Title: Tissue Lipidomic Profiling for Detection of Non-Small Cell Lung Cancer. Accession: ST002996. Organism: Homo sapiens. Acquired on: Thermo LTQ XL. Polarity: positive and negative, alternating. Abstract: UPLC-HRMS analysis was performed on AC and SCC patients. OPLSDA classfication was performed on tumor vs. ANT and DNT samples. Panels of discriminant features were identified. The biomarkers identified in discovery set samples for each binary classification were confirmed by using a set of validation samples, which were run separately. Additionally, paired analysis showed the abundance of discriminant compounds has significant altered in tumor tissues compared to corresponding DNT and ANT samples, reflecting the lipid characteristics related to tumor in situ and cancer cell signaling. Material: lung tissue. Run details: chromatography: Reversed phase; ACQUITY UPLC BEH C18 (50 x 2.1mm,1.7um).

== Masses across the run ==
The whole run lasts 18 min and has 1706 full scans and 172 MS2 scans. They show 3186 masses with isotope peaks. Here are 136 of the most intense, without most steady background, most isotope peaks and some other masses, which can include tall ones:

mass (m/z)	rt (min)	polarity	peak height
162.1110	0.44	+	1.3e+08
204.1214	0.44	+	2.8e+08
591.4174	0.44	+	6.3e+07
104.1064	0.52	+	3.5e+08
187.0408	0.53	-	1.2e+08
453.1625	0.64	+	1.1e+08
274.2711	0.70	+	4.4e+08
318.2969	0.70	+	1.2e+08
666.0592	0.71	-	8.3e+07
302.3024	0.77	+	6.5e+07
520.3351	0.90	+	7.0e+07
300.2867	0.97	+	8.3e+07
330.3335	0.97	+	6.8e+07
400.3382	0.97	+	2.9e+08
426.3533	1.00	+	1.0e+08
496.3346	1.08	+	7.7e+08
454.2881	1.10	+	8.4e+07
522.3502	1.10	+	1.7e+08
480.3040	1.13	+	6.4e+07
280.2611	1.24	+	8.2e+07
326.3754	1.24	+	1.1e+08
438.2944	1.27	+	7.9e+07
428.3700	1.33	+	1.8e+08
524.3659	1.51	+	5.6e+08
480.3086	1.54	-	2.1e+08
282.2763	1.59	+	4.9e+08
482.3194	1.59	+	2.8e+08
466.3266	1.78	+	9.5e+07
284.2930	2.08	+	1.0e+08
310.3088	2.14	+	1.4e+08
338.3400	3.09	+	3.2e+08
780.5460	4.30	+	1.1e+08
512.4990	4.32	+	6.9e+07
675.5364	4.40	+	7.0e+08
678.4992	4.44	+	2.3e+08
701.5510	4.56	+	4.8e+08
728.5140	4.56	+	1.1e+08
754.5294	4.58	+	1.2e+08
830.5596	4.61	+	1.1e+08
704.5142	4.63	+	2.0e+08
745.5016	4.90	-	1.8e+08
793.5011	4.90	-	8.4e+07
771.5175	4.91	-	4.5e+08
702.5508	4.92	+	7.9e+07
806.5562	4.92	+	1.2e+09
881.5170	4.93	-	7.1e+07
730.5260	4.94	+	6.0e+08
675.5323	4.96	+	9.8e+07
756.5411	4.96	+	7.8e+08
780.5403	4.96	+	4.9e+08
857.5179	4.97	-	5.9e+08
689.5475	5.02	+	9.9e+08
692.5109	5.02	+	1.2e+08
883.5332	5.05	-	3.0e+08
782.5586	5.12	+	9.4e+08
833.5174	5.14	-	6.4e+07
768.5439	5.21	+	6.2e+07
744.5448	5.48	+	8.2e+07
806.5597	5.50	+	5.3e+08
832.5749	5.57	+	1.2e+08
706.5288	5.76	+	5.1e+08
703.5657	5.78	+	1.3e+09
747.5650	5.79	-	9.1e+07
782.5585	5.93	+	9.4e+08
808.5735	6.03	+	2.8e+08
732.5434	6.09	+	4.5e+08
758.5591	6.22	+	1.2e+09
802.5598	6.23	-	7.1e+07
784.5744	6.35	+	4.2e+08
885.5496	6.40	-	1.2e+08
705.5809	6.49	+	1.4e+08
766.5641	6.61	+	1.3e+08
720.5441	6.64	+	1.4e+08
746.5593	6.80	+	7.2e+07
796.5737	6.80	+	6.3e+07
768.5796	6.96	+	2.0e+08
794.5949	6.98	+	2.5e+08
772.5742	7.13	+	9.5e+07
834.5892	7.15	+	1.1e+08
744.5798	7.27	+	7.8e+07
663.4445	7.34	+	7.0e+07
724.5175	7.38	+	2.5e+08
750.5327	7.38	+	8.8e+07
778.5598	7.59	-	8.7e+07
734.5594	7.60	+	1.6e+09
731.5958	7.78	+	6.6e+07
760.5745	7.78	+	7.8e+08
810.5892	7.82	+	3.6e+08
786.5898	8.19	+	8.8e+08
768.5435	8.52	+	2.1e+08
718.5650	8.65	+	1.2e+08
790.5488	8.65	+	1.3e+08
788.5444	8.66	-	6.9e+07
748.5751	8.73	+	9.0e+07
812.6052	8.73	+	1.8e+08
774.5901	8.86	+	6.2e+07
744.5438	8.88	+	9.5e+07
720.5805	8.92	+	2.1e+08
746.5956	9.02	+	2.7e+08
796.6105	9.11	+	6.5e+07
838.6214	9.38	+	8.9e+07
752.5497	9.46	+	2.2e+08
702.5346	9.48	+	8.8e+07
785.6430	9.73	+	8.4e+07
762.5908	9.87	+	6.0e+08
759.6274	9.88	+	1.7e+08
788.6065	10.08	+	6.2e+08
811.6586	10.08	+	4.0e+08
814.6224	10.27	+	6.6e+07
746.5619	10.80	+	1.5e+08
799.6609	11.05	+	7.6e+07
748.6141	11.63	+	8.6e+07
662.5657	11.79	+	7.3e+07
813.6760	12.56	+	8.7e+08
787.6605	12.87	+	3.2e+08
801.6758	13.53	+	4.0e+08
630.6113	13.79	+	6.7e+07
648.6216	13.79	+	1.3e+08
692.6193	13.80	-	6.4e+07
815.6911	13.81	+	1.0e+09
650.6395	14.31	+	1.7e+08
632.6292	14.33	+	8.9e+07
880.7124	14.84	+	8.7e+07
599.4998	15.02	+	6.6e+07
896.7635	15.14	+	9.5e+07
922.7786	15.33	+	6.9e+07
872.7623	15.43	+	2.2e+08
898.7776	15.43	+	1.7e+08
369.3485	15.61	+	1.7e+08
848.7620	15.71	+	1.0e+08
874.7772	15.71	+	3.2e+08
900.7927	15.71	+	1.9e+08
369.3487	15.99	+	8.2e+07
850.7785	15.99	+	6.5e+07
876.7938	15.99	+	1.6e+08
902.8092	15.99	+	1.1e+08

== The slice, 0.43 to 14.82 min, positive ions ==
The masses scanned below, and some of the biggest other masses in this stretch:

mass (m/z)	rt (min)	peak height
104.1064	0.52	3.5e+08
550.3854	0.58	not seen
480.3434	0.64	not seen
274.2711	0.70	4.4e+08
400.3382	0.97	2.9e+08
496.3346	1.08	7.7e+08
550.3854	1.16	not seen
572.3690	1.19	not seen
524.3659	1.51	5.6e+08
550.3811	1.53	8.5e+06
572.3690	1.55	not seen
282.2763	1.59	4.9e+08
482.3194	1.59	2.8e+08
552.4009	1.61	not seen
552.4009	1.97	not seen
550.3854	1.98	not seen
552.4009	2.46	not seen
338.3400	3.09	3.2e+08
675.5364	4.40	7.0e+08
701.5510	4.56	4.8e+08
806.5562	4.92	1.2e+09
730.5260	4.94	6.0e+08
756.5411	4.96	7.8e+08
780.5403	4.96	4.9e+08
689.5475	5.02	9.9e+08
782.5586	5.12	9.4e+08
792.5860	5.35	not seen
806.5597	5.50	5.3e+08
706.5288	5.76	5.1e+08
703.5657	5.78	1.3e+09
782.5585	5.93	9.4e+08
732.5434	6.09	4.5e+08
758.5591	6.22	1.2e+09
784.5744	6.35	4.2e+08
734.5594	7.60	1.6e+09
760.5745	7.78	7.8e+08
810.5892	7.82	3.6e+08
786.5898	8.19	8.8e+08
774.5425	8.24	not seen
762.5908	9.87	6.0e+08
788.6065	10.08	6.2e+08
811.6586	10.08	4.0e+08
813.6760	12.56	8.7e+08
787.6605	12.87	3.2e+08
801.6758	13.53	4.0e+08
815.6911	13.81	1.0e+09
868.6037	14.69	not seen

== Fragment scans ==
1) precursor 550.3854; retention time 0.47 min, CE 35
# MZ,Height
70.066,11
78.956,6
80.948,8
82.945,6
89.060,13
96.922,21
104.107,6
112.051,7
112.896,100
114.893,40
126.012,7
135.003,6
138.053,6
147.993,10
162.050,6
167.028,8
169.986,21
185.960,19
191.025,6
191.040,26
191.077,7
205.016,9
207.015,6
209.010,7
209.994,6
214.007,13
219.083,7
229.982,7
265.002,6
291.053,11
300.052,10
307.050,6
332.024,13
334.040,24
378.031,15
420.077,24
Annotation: Not annotated.

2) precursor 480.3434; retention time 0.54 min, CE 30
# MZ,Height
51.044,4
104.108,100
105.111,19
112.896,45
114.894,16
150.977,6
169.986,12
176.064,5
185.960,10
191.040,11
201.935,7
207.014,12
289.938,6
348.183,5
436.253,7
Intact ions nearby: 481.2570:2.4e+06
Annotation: Probably LPC O-16:1, C24H50NO6P, as [M+H]+.

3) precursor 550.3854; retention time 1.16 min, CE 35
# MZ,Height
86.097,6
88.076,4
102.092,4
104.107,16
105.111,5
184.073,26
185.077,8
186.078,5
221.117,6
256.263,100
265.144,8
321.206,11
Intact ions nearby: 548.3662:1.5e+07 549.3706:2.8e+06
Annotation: Formula candidates: C28H57NO7P+ 0.51. Top candidate: [M+H]+ of C28H56NO7P. Under C28H57NO7P+: fragments: 265.144 C15H21O4+, 256.263 C16H34NO+, 221.117 C13H17O3+, 184.073 C5H15NO4P+, 104.107 C5H14NO+, 88.076 C4H10NO+, 86.097 C5H12N+.

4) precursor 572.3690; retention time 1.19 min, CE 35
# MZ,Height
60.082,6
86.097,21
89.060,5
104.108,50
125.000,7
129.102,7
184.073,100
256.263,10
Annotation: LPC 22:4, C30H54NO7P, [M+H]+; lysophosphatidylcholine by its class-specific fragments.
Peaks:
- 86.097: C5H12N+
- 104.108: C5H14NO+
- 125.000: C2H6O4P+
- 184.073: C5H15NO4P+
- 256.263: C16H34NO+

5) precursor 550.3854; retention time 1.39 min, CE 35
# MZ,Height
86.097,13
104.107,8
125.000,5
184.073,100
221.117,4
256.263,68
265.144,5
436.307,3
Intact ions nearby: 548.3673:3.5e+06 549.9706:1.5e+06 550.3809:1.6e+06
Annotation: Lipid: LPC 20:1 (C28H56NO7P, [M+H]+).
Peaks:
- 86.097: C5H12N+
- 104.107: C5H14NO+
- 125.000: C2H6O4P+
- 184.073: C5H15NO4P+
- 256.263: C16H34NO+
- 265.144: C15H21O4+

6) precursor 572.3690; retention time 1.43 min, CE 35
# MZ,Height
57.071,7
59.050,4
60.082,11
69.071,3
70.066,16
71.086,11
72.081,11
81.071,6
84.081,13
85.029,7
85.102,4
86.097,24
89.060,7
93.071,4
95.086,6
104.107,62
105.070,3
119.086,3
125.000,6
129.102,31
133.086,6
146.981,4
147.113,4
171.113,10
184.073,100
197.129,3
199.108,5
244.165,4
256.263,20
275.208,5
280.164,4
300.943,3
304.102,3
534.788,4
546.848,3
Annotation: The ion is C28H56NNaO7P+. Likely class: Glycerophospholipids. This ion alone may not settle the call.
Peaks:
- 57.071: C4H9+
- 59.050: C3H7O+
- 60.082: C3H10N+
- 70.066: C4H8N+
- 71.086: C5H11+
- 72.081: C4H10N+
- 81.071: C6H9+
- 84.081: C5H10N+
- 85.029: C4H5O2+
- 85.102: C6H13+
- 86.097: C5H12N+
- 93.071: C7H9+
- 95.086: C7H11+
- 104.107: C5H14NO+
- 146.981: C2H5NaO4P+
- 256.263: C16H34NO+

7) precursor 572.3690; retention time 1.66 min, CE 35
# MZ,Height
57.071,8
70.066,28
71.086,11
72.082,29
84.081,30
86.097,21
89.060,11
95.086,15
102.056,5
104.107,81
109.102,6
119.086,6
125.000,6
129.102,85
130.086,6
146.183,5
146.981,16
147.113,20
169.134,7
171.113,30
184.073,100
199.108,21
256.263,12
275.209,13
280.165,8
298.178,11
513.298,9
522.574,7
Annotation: The ion is C28H56NNaO7P+. This ion alone may not settle the call.
Peaks:
- 57.071: C4H9+
- 70.066: C4H8N+
- 71.086: C5H11+
- 72.082: C4H10N+
- 84.081: C5H10N+
- 86.097: C5H12N+
- 95.086: C7H11+
- 104.107: C5H14NO+
- 119.086: C9H11+
- 130.086: C6H12NO2+
- 146.981: C2H5NaO4P+
- 256.263: C16H34NO+

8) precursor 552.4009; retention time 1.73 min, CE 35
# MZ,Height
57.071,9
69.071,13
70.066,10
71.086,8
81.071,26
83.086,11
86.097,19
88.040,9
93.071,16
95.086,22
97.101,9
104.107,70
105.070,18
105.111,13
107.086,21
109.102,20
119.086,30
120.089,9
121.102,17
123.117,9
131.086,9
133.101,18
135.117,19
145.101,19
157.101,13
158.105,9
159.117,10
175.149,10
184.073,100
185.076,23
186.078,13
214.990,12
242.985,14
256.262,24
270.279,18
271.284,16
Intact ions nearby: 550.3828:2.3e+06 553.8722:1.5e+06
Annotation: LPC 20:0, C28H58NO7P, [M+H]+; lysophosphatidylcholine by its class-specific fragments.
Peaks:
- 57.071: C4H9+
- 69.071: C5H9+
- 70.066: C4H8N+
- 71.086: C5H11+
- 81.071: C6H9+
- 83.086: C6H11+
- 86.097: C5H12N+
- 88.040: C3H6NO2+
- 93.071: C7H9+
- 95.086: C7H11+
- 97.101: C7H13+
- 104.107: C5H14NO+
- 105.070: C8H9+
- 107.086: C8H11+
- 109.102: C8H13+
- 119.086: C9H11+
- 121.102: C9H13+
- 123.117: C9H15+
- 131.086: C10H11+
- 133.101: C10H13+
- 135.117: C10H15+
- 145.101: C11H13+
- 157.101: C12H13+
- 159.117: C12H15+
- 175.149: C13H19+
- 184.073: C5H15NO4P+
- 256.262: C16H34NO+
- 270.279: C17H36NO+

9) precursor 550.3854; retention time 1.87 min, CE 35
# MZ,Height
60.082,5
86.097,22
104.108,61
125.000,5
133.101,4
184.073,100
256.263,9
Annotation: lysophosphatidylcholine; LPC 20:1; C28H56NO7P; [M+H]+.
Peaks:
- 86.097: C5H12N+
- 104.108: C5H14NO+
- 125.000: C2H6O4P+
- 184.073: C5H15NO4P+
- 256.263: C16H34NO+

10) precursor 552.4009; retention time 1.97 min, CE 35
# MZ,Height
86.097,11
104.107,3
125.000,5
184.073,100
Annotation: Level 3: LPC 20:0 | C28H58NO7P | [M+H]+.
Peaks:
- 86.097: C5H12N+
- 125.000: C2H6O4P+
- 184.073: C5H15NO4P+

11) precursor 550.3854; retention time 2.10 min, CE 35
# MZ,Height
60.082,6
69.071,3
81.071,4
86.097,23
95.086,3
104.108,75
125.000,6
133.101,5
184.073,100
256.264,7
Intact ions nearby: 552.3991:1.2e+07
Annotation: Level 3: LPC 20:1 | C28H56NO7P | [M+H]+. Double-bond position and branching are not determined.
Peaks:
- 81.071: C6H9+
- 86.097: C5H12N+
- 104.108: C5H14NO+
- 125.000: C2H6O4P+
- 133.101: C10H13+
- 184.073: C5H15NO4P+
- 256.264: C16H34NO+

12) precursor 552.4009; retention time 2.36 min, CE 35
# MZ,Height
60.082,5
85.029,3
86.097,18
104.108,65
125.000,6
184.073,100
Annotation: LPC 20:0, C28H58NO7P, [M+H]+; lysophosphatidylcholine by its class-specific fragments.
Peaks:
- 86.097: C5H12N+
- 104.108: C5H14NO+
- 125.000: C2H6O4P+
- 184.073: C5H15NO4P+

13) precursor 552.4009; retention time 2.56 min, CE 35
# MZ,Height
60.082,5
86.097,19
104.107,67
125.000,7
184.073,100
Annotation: Fragments are those of a lysophosphatidylcholine. Mass fits LPC 20:0, C28H58NO7P, as [M+H]+.
Peaks:
- 60.082: C3H10N+
- 86.097: C5H12N+
- 104.107: C5H14NO+
- 125.000: C2H6O4P+
- 184.073: C5H15NO4P+

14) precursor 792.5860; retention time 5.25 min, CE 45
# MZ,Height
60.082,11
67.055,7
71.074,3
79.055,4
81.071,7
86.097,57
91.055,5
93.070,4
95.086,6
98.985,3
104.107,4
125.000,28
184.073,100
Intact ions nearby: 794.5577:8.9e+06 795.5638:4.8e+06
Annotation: Lipid: PC O-38:6 (C46H82NO7P, [M+H]+).
Peaks:
- 67.055: C5H7+
- 81.071: C6H9+
- 86.097: C5H12N+
- 91.055: C7H7+
- 95.086: C7H11+
- 104.107: C5H14NO+
- 125.000: C2H6O4P+
- 184.073: C5H15NO4P+

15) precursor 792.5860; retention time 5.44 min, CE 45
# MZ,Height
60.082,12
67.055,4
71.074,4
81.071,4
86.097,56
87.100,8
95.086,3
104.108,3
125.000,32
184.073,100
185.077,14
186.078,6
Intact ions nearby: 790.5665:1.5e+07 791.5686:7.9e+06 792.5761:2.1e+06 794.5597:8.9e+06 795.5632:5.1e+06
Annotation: Level 3: PC O-38:6 | C46H82NO7P | [M+H]+.
Peaks:
- 60.082: C3H10N+
- 86.097: C5H12N+
- 125.000: C2H6O4P+
- 184.073: C5H15NO4P+

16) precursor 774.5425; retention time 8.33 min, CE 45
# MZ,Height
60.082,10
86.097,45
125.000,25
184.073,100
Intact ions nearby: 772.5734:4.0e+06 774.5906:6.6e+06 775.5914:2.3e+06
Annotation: Tentative composition C45H77NO7P+. The call may need more than this one scan.
Peaks:
- 60.082: C3H10N+
- 86.097: C5H12N+
- 125.000: C2H6O4P+
- 184.073: C5H15NO4P+

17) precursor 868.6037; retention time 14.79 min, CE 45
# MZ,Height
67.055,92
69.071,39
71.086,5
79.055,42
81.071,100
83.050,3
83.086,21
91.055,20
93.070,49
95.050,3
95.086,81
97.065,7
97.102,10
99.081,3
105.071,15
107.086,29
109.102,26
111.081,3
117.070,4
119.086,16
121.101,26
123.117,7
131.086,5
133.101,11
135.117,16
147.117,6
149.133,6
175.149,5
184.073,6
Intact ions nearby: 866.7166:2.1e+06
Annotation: No annotation.

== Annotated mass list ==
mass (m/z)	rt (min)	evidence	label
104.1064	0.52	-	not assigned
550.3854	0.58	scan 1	not assigned
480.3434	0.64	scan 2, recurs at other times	likely LPC O-16:1, C24H50NO6P [M+H]+ (not in the survey scan, so doubtful) (perhaps background, or a peak's tail)
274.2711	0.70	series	probably a PEG-type polymer or detergent, one of a series 44.026 Da apart in neutral mass
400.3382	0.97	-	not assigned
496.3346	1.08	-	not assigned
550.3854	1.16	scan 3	not assigned
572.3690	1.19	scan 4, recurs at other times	LPC 22:4, C30H54NO7P [M+H]+ (not in the survey scan, so doubtful) (perhaps background, or a peak's tail)
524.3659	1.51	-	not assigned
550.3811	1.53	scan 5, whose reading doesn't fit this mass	not assigned
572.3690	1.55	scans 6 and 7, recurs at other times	probably C28H56NNaO7P+ (not in the survey scan, so doubtful) (perhaps background, or a peak's tail)
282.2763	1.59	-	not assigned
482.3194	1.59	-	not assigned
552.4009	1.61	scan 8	LPC 20:0, C28H58NO7P [M+H]+ (not in the survey scan, so doubtful)
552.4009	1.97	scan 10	LPC 20:0, C28H58NO7P [M+H]+ (not in the survey scan, so doubtful)
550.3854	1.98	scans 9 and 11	LPC 20:1, C28H56NO7P [M+H]+ (not in the survey scan, so doubtful)
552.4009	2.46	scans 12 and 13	LPC 20:0, C28H58NO7P [M+H]+ (not in the survey scan, so doubtful)
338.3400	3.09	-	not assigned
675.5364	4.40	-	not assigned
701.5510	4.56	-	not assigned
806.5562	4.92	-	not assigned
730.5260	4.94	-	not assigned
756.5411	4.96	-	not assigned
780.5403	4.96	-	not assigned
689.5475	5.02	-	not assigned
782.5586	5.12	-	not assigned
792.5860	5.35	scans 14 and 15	PC O-38:6, C46H82NO7P [M+H]+ (not in the survey scan, so doubtful)
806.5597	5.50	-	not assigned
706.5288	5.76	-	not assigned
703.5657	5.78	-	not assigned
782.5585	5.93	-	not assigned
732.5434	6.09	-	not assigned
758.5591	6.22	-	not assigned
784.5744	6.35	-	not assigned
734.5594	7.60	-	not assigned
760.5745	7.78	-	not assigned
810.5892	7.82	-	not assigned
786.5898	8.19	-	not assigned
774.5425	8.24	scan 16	tentatively C45H77NO7P+ (not in the survey scan, so doubtful)
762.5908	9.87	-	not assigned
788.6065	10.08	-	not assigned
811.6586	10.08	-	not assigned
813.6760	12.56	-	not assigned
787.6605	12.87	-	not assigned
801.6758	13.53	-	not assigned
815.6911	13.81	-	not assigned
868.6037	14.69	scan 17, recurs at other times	not assigned (perhaps background, or a peak's tail)